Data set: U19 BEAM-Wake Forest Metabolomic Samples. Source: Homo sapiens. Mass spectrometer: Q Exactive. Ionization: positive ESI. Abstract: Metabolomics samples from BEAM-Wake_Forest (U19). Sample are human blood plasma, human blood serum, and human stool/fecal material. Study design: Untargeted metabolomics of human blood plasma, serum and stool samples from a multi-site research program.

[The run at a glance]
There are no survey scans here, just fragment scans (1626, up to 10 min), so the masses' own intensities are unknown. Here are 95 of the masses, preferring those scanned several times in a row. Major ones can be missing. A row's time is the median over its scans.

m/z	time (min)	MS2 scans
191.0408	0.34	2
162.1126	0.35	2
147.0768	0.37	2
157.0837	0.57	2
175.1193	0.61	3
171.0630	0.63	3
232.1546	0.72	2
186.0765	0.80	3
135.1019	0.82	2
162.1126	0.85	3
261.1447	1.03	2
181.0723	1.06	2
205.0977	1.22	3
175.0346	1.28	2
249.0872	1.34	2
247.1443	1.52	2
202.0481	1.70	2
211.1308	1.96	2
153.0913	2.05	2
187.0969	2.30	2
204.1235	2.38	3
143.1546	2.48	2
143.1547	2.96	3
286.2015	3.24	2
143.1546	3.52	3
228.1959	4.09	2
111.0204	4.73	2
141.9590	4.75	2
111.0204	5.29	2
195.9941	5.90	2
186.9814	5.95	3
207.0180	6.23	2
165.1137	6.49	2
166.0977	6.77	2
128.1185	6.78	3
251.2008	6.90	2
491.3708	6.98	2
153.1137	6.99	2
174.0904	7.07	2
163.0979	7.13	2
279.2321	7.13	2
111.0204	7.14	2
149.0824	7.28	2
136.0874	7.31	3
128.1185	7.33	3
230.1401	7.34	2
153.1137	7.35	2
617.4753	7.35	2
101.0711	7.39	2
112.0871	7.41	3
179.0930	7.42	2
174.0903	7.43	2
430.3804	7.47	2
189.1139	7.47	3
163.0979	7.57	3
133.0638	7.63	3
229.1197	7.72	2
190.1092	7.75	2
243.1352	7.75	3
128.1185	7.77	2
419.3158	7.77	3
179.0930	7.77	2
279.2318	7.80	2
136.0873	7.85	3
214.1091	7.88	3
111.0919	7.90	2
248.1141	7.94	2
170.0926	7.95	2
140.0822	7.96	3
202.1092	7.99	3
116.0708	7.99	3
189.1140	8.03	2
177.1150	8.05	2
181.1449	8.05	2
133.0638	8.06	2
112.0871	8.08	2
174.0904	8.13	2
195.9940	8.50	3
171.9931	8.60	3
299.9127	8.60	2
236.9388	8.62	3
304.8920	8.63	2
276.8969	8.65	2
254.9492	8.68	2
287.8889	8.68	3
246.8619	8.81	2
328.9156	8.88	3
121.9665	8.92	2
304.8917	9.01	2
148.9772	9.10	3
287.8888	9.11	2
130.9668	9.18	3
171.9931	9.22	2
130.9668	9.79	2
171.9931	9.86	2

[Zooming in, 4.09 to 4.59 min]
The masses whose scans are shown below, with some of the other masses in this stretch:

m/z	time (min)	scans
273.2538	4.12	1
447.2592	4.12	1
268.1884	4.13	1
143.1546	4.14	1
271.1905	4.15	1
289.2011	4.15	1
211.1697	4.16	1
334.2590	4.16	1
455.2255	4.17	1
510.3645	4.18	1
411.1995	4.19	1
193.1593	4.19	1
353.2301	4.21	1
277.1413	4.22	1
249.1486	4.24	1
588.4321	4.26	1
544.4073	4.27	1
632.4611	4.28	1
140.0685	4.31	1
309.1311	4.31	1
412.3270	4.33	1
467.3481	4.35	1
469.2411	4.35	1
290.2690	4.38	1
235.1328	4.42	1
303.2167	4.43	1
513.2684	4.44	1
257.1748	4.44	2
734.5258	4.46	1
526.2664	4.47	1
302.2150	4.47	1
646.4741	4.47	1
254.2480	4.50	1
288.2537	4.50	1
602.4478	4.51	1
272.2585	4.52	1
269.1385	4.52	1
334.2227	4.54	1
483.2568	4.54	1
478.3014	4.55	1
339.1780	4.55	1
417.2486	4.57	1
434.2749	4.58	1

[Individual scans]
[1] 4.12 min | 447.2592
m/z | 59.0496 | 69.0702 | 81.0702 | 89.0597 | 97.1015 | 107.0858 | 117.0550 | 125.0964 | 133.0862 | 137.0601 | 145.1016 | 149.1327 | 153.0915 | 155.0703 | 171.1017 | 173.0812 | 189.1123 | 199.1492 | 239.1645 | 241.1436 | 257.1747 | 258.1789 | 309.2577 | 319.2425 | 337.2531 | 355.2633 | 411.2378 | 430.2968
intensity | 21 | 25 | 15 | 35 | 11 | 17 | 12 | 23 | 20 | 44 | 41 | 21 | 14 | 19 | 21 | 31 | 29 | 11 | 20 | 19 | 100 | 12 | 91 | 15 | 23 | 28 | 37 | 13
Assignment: Tentative composition C22H39O9+.
Peak formulas, by exact mass:
59.0496: C3H7O+
69.0702: C5H9+
81.0702: C6H9+
89.0597: C4H9O2+
97.1015: C7H13+
107.0858: C8H11+
117.0550: C5H9O3+
125.0964: C8H13O+
133.0862: C6H13O3+
137.0601: C8H9O2+
145.1016: C11H13+
149.1327: C11H17+
153.0915: C9H13O2+
155.0703: C8H11O3+
171.1017: C9H15O3+
173.0812: C8H13O4+
189.1123: C9H17O4+
199.1492: C15H19+
239.1645: C14H23O3+
241.1436: C13H21O4+
257.1747: C14H25O4+
411.2378: C22H35O7+

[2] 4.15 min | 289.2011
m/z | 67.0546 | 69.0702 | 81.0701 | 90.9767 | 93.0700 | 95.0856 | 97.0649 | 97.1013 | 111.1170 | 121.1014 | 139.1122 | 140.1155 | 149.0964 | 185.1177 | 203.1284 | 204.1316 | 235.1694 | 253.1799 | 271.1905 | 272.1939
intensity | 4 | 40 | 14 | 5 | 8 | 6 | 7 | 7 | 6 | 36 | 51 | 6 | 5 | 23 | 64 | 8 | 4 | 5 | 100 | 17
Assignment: [M+H]+ of C15H28O5; best candidate, uncertain: neopentyl glycol sebacate, CC(C)(CO)COC(=O)CCCCCCCCC(=O)O.
Peak formulas, by exact mass:
67.0546: C5H7+
69.0702: C5H9+
81.0701: C6H9+
93.0700: C7H9+
95.0856: C7H11+
97.0649: C6H9O+
97.1013: C7H13+
111.1170: C8H15+
121.1014: C9H13+
139.1122: C9H15O+
149.0964: C10H13O+
185.1177: C10H17O3+
203.1284: C10H19O4+
235.1694: C15H23O2+
253.1799: C15H25O3+
271.1905: C15H27O4+
Candidates for C15H28O5 [M+H]+, with the chance of each:
neopentyl glycol sebacate, CC(C)(CO)COC(=O)CCCCCCCCC(=O)O, p=0.51
10-(5-hydroxypentoxy)-10-oxodecanoic acid, O=C(O)CCCCCCCCC(=O)OCCCCCO, p=0.04
10-(4-hydroxypentoxy)-10-oxodecanoic acid, CC(O)CCCOC(=O)CCCCCCCCC(=O)O, p=0.04
something else, p=0.41

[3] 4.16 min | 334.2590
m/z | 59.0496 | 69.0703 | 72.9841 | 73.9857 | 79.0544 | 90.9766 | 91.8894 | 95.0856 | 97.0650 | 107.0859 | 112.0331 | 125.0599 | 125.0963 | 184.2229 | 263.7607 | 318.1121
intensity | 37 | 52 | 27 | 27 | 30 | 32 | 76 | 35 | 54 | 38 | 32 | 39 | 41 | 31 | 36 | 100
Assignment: Tentative composition C17H36NO5+. This scan alone may not settle the call.

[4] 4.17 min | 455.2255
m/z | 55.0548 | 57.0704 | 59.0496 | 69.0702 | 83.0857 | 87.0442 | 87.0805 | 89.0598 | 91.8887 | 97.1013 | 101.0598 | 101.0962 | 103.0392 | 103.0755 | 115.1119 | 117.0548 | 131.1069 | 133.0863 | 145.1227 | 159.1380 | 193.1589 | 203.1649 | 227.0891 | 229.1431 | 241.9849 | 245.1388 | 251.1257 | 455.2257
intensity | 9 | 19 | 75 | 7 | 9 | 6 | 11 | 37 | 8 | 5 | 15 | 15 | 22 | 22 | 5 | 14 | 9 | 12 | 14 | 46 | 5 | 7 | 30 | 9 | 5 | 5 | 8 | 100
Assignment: Tentative composition C21H36NaO9+.
Peak formulas, by exact mass:
55.0548: C4H7+
57.0704: C4H9+
59.0496: C3H7O+
69.0702: C5H9+
83.0857: C6H11+
87.0442: C4H7O2+
87.0805: C5H11O+
89.0598: C4H9O2+
97.1013: C7H13+
101.0598: C5H9O2+
101.0962: C6H13O+
103.0392: C4H7O3+
103.0755: C5H11O2+
115.1119: C7H15O+
117.0548: C5H9O3+
131.1069: C7H15O2+
133.0863: C6H13O3+
145.1227: C8H17O2+
159.1380: C9H19O2+
193.1589: C13H21O+
203.1649: C11H23O3+
227.0891: C9H16NaO5+
229.1431: C12H21O4+
245.1388: C12H21O5+
251.1257: C12H20NaO4+
455.2257: C21H36NaO9+ (precursor)

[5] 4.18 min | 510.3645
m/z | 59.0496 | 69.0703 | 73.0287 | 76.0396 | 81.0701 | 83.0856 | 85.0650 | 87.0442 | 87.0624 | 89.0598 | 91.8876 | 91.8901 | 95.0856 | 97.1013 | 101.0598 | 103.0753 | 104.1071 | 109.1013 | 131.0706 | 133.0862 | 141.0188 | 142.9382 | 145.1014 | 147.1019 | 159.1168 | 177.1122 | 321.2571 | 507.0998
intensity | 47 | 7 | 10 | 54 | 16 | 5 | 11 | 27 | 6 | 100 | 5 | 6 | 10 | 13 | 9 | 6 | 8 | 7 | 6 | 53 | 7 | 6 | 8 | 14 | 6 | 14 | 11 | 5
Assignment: Tentative composition C25H52NO9+.
Peak formulas, by exact mass:
59.0496: C3H7O+
69.0703: C5H9+
73.0287: C3H5O2+
76.0396: C2H6NO2+
81.0701: C6H9+
83.0856: C6H11+
85.0650: C5H9O+
87.0442: C4H7O2+
89.0598: C4H9O2+
95.0856: C7H11+
97.1013: C7H13+
101.0598: C5H9O2+
103.0753: C5H11O2+
104.1071: C5H14NO+
109.1013: C8H13+
131.0706: C6H11O3+
133.0862: C6H13O3+
141.0188: C6H5O4+
145.1014: C11H13+
147.1019: C7H15O3+
159.1168: C12H15+
177.1122: C8H17O4+

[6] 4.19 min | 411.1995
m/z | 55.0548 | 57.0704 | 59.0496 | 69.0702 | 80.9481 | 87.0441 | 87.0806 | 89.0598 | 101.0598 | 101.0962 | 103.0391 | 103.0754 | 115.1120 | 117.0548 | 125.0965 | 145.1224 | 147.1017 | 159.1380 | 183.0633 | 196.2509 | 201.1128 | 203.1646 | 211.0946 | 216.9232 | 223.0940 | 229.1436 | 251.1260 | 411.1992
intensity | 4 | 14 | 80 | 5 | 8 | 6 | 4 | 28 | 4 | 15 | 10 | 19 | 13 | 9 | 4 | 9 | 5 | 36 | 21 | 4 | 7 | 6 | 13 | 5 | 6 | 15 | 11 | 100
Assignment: Ion C19H32NaO8+, likely [M+Na]+ of C19H32O8; structure open. Another ion of the same compound would help confirm this.
Peak formulas, by exact mass:
55.0548: C4H7+
57.0704: C4H9+
59.0496: C3H7O+
69.0702: C5H9+
87.0441: C4H7O2+
87.0806: C5H11O+
89.0598: C4H9O2+
101.0598: C5H9O2+
101.0962: C6H13O+
103.0391: C4H7O3+
103.0754: C5H11O2+
115.1120: C7H15O+
117.0548: C5H9O3+
125.0965: C8H13O+
145.1224: C8H17O2+
147.1017: C7H15O3+
159.1380: C9H19O2+
183.0633: C7H12NaO4+
201.1128: C10H17O4+
203.1646: C11H23O3+
211.0946: C9H16NaO4+
223.0940: C10H16NaO4+
229.1436: C12H21O4+
251.1260: C12H20NaO4+
411.1992: C19H32NaO8+ (precursor)

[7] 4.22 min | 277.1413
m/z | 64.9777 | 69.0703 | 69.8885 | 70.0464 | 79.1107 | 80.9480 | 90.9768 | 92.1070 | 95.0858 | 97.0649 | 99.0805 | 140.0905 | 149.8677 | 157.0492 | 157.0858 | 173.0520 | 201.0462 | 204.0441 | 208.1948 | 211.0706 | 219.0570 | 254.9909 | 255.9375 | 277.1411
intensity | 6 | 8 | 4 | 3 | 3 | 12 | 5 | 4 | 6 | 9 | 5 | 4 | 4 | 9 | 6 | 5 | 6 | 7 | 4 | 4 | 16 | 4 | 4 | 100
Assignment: The ion is C14H22NaO4+. Another ion of the same compound would help confirm this.

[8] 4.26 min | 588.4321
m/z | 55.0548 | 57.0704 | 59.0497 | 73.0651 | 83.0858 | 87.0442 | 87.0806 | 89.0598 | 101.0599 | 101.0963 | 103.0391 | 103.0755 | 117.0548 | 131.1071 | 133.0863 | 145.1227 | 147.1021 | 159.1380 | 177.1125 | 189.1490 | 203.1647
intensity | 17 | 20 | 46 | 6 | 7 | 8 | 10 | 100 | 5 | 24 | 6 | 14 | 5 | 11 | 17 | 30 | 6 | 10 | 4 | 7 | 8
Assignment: Ion C28H62NO11+, likely [M+NH4]+ of C28H58O11; structure open.
Peak formulas, by exact mass:
55.0548: C4H7+
57.0704: C4H9+
59.0497: C3H7O+
73.0651: C4H9O+
83.0858: C6H11+
87.0442: C4H7O2+
87.0806: C5H11O+
89.0598: C4H9O2+
101.0599: C5H9O2+
101.0963: C6H13O+
103.0391: C4H7O3+
103.0755: C5H11O2+
117.0548: C5H9O3+
131.1071: C7H15O2+
133.0863: C6H13O3+
145.1227: C8H17O2+
147.1021: C7H15O3+
159.1380: C9H19O2+
177.1125: C8H17O4+
189.1490: C10H21O3+
203.1647: C11H23O3+
Candidates for C28H58O11 [M+NH4]+, with the chance of each:
CCCCOCCOCCOCCOCCOCCOCCOCCOCCOCCOCCOCCCC, p=0.22
something else, p=0.78

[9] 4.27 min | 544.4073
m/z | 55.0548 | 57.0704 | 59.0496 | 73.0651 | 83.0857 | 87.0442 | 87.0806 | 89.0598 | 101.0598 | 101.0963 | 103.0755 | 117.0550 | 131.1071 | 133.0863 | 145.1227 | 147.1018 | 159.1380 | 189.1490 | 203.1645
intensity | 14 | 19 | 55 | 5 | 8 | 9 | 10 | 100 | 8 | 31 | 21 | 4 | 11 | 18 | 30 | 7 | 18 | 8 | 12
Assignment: Low-mass fragments fit 159.1380 C9H19O2+, 147.1018 C7H15O3+, 145.1227 C8H17O2+, 133.0863 C6H13O3+, 131.1071 C7H15O2+, 103.0755 C5H11O2+, 101.0963 C6H13O+, 101.0598 C5H9O2+, 89.0598 C4H9O2+, 87.0806 C5H11O+, 87.0442 C4H7O2+, 83.0857 C6H11+, 73.0651 C4H9O+, 59.0496 C3H7O+, 57.0704 C4H9+, 55.0548 C4H7+. Possible markers: 133.0863 (polyethylene glycol unit), 89.0598 (polyethylene glycol unit). Formula: undetermined. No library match.

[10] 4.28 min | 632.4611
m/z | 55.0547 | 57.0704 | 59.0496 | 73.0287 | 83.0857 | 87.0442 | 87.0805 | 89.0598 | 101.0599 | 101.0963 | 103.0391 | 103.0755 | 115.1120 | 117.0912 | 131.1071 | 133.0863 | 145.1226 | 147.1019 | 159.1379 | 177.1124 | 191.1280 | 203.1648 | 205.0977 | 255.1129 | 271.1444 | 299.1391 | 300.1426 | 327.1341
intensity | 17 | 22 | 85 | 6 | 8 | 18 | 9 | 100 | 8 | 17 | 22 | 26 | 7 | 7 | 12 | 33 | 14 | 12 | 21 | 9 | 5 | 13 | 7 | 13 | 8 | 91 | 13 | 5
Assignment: Tentative composition C30H66NO12+. This scan alone may not settle the call.
Peak formulas, by exact mass:
55.0547: C4H7+
57.0704: C4H9+
59.0496: C3H7O+
73.0287: C3H5O2+
83.0857: C6H11+
87.0442: C4H7O2+
87.0805: C5H11O+
89.0598: C4H9O2+
101.0599: C5H9O2+
101.0963: C6H13O+
103.0391: C4H7O3+
103.0755: C5H11O2+
115.1120: C7H15O+
117.0912: C6H13O2+
131.1071: C7H15O2+
133.0863: C6H13O3+
145.1226: C8H17O2+
147.1019: C7H15O3+
159.1379: C9H19O2+
177.1124: C8H17O4+
191.1280: C9H19O4+
203.1648: C11H23O3+
Candidates for C30H62O12 [M+NH4]+, with the chance of each:
CCCCOCCOCCOCCOCCOCCOCCOCCOCCOCCOCCOCCOCCCC, p=0.30
something else, p=0.70

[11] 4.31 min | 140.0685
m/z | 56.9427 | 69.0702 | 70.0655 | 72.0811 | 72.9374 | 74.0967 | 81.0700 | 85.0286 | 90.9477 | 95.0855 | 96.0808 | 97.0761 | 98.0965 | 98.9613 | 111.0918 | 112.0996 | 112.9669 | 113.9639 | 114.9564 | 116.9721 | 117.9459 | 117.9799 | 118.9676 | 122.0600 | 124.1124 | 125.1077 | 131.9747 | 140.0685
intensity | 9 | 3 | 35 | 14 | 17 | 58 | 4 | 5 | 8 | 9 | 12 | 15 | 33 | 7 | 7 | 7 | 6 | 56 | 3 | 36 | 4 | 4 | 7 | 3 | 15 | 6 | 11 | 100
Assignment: Tentative composition C5H11NNaO2+. The call may need more than this one scan.

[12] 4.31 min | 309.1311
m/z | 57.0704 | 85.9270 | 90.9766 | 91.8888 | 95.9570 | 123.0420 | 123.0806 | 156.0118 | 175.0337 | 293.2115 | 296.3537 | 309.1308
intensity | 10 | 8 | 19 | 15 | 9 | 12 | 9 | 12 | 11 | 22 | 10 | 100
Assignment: Tentative composition C14H22NaO6+. Another ion of the same compound would help confirm this.

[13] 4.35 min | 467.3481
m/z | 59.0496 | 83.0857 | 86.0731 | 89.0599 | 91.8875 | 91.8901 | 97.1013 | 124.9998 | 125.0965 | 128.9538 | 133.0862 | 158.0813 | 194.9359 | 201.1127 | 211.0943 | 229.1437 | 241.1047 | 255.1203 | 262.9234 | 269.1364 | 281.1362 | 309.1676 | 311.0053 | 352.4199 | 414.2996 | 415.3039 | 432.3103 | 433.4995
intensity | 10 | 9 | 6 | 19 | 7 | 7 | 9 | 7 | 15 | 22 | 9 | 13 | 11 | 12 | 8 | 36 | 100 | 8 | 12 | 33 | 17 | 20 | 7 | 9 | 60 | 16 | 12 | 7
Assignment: Tentative composition C26H47N2O5+.

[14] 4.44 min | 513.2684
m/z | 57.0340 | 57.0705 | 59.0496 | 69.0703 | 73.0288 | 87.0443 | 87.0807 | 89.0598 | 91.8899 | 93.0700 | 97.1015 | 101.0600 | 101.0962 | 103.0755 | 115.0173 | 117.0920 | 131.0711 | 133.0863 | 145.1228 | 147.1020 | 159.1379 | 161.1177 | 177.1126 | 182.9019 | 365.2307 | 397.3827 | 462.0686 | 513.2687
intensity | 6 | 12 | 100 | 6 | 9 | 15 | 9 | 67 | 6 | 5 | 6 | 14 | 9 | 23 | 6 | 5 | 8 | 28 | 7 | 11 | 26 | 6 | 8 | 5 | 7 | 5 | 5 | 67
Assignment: Tentative composition C25H38N4NaO6+. The call may need more than this one scan.
Peak formulas, by exact mass:
57.0340: C3H5O+
57.0705: C4H9+
59.0496: C3H7O+
69.0703: C5H9+
73.0288: C3H5O2+
87.0443: C4H7O2+
87.0807: C5H11O+
93.0700: C7H9+
97.1015: C7H13+
101.0600: C5H9O2+
101.0962: C6H13O+
103.0755: C5H11O2+
117.0920: C6H13O2+
131.0711: C6H11O3+
145.1228: C8H17O2+
147.1020: C7H15O3+
159.1379: C9H19O2+
161.1177: C8H17O3+
513.2687: C25H38N4NaO6+ (precursor)

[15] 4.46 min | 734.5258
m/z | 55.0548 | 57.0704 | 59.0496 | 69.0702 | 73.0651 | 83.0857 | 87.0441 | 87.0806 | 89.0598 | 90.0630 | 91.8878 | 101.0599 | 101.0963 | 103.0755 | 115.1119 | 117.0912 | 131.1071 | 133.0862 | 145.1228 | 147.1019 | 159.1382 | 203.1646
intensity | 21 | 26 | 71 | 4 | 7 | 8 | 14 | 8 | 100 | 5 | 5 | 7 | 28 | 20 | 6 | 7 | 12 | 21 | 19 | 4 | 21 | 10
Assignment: Ion C35H76NO14+, likely [M+NH4]+ of C35H72O14; structure open. Class: Organooxygen compounds.
Peak formulas, by exact mass:
55.0548: C4H7+
57.0704: C4H9+
59.0496: C3H7O+
69.0702: C5H9+
73.0651: C4H9O+
83.0857: C6H11+
87.0441: C4H7O2+
87.0806: C5H11O+
89.0598: C4H9O2+
101.0599: C5H9O2+
101.0963: C6H13O+
103.0755: C5H11O2+
115.1119: C7H15O+
117.0912: C6H13O2+
131.1071: C7H15O2+
133.0862: C6H13O3+
145.1228: C8H17O2+
147.1019: C7H15O3+
159.1382: C9H19O2+
203.1646: C11H23O3+

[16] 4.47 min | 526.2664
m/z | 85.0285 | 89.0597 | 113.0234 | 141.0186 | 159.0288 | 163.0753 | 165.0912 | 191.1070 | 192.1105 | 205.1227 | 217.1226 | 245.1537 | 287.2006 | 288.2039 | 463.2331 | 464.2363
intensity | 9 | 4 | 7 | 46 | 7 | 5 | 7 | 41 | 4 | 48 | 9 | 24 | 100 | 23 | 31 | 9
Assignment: Ion C26H40NO10+, likely [M+NH4]+ of C26H36O10; structure open. Class: Prenol lipids.
Peak formulas, by exact mass:
85.0285: C4H5O2+
89.0597: C4H9O2+
113.0234: C5H5O3+
141.0186: C6H5O4+
159.0288: C6H7O5+
163.0753: C10H11O2+
165.0912: C10H13O2+
191.1070: C12H15O2+
205.1227: C13H17O2+
217.1226: C14H17O2+
245.1537: C16H21O2+
287.2006: C19H27O2+
463.2331: C25H35O8+

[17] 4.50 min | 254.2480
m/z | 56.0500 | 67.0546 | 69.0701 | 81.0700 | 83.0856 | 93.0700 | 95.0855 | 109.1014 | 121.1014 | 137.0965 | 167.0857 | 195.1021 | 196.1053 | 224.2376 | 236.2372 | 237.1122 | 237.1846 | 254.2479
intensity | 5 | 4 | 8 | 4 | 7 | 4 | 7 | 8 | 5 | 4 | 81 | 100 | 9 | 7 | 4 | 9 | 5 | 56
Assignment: Tentative composition C16H32NO+. Much of the strong signal is not assigned to this ion.

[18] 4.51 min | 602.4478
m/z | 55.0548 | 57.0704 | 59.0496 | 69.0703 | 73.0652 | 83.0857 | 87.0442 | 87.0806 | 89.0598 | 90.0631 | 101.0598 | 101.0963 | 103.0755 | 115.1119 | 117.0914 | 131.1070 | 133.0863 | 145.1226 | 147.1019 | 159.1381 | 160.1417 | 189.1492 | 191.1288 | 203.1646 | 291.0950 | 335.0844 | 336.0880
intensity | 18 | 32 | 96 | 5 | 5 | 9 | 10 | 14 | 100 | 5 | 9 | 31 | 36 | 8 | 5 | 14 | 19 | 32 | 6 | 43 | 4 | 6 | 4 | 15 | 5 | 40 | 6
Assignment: Tentatively CCCCCOCCOCCOCCOCCOCCOCCOCCOCCOCCOCCOCCCC or a related isomer (C29H60O11, [M+NH4]+).
Peak formulas, by exact mass:
55.0548: C4H7+
57.0704: C4H9+
59.0496: C3H7O+
69.0703: C5H9+
73.0652: C4H9O+
83.0857: C6H11+
87.0442: C4H7O2+
87.0806: C5H11O+
89.0598: C4H9O2+
101.0598: C5H9O2+
101.0963: C6H13O+
103.0755: C5H11O2+
115.1119: C7H15O+
117.0914: C6H13O2+
131.1070: C7H15O2+
133.0863: C6H13O3+
145.1226: C8H17O2+
147.1019: C7H15O3+
159.1381: C9H19O2+
189.1492: C10H21O3+
191.1288: C9H19O4+
203.1646: C11H23O3+

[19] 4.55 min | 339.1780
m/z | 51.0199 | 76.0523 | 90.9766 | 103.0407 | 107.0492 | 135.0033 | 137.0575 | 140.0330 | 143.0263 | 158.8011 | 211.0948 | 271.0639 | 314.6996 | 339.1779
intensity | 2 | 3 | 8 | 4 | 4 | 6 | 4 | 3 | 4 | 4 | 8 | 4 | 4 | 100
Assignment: Tentative composition C16H28NaO6+.

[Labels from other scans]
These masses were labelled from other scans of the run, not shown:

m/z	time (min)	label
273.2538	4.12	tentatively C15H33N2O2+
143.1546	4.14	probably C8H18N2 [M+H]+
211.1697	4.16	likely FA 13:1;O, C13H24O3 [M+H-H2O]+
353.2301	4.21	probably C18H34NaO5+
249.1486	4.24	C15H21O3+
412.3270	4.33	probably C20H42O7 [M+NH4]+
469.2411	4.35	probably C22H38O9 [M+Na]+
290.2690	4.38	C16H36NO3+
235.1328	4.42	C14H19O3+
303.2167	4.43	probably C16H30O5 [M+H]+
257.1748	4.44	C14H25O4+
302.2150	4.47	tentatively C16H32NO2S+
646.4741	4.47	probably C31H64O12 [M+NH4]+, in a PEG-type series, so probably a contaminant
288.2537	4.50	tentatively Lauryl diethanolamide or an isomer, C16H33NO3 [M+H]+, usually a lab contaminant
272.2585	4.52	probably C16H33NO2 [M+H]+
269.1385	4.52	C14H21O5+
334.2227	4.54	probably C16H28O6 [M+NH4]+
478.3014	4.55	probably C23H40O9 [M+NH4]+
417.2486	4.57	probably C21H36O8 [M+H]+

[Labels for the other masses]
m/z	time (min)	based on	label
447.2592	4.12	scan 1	tentatively C22H39O9+
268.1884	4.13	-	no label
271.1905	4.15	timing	probably [M+H-H2O]+ of the molecule that gives 289.2011 (tentatively neopentyl glycol sebacate), usually a lab contaminant
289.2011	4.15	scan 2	tentatively neopentyl glycol sebacate, C15H28O5 [M+H]+, usually a lab contaminant
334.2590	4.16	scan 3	tentatively C17H36NO5+
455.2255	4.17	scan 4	tentatively C21H36NaO9+
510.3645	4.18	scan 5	tentatively C25H52NO9+
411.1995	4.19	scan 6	probably C19H32O8 [M+Na]+
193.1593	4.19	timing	probably [M+H-2H2O]+ of the molecule that gives 211.1697 (likely FA 13:1;O)
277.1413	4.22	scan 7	probably C14H22NaO4+
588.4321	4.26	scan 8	probably C28H58O11 [M+NH4]+
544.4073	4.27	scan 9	no label
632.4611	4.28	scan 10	tentatively C30H66NO12+
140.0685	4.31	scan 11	tentatively C5H11NNaO2+
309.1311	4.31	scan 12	tentatively C14H22NaO6+
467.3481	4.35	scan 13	tentatively C26H47N2O5+
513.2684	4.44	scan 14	tentatively C25H38N4NaO6+
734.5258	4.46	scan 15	probably C35H72O14 [M+NH4]+, in a PEG-type series, so probably a contaminant
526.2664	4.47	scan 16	probably C26H36O10 [M+NH4]+
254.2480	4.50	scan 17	tentatively C16H32NO+ (the spectrum may be mixed)
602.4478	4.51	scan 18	tentatively CCCCCOCCOCCOCCOCCOCCOCCOCCOCCOCCOCCOCCCC or an isomer, C29H60O11 [M+NH4]+, usually a lab contaminant
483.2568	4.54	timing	probably [M+Na]+ of the molecule that gives 478.3014 (C23H40O9)
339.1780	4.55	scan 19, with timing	probably [M+Na]+ of the molecule that gives 334.2227 (C16H28O6)
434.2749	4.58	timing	probably [M+NH4]+ of the molecule that gives 417.2486 (C21H36O8)

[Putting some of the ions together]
- At 4.15 min, 2 masses probably come from one molecule, tentatively neopentyl glycol sebacate (C15H28O5), usually a lab contaminant: 289.2011 [M+H]+ and 271.1905 [M+H-H2O]+.
- At 4.16 min, 2 masses probably come from one molecule, likely FA 13:1;O (C13H24O3): 211.1697 [M+H-H2O]+ and 193.1593 [M+H-2H2O]+.
- At 4.54 min, 2 masses probably come from one molecule, C16H28O6: 334.2227 [M+NH4]+ and 339.1780 [M+Na]+.
- At 4.55 min, 2 masses probably come from one molecule, C23H40O9: 478.3014 [M+NH4]+ and 483.2568 [M+Na]+.
- At 4.57 min, 2 masses probably come from one molecule, C21H36O8: 417.2486 [M+H]+ and 434.2749 [M+NH4]+.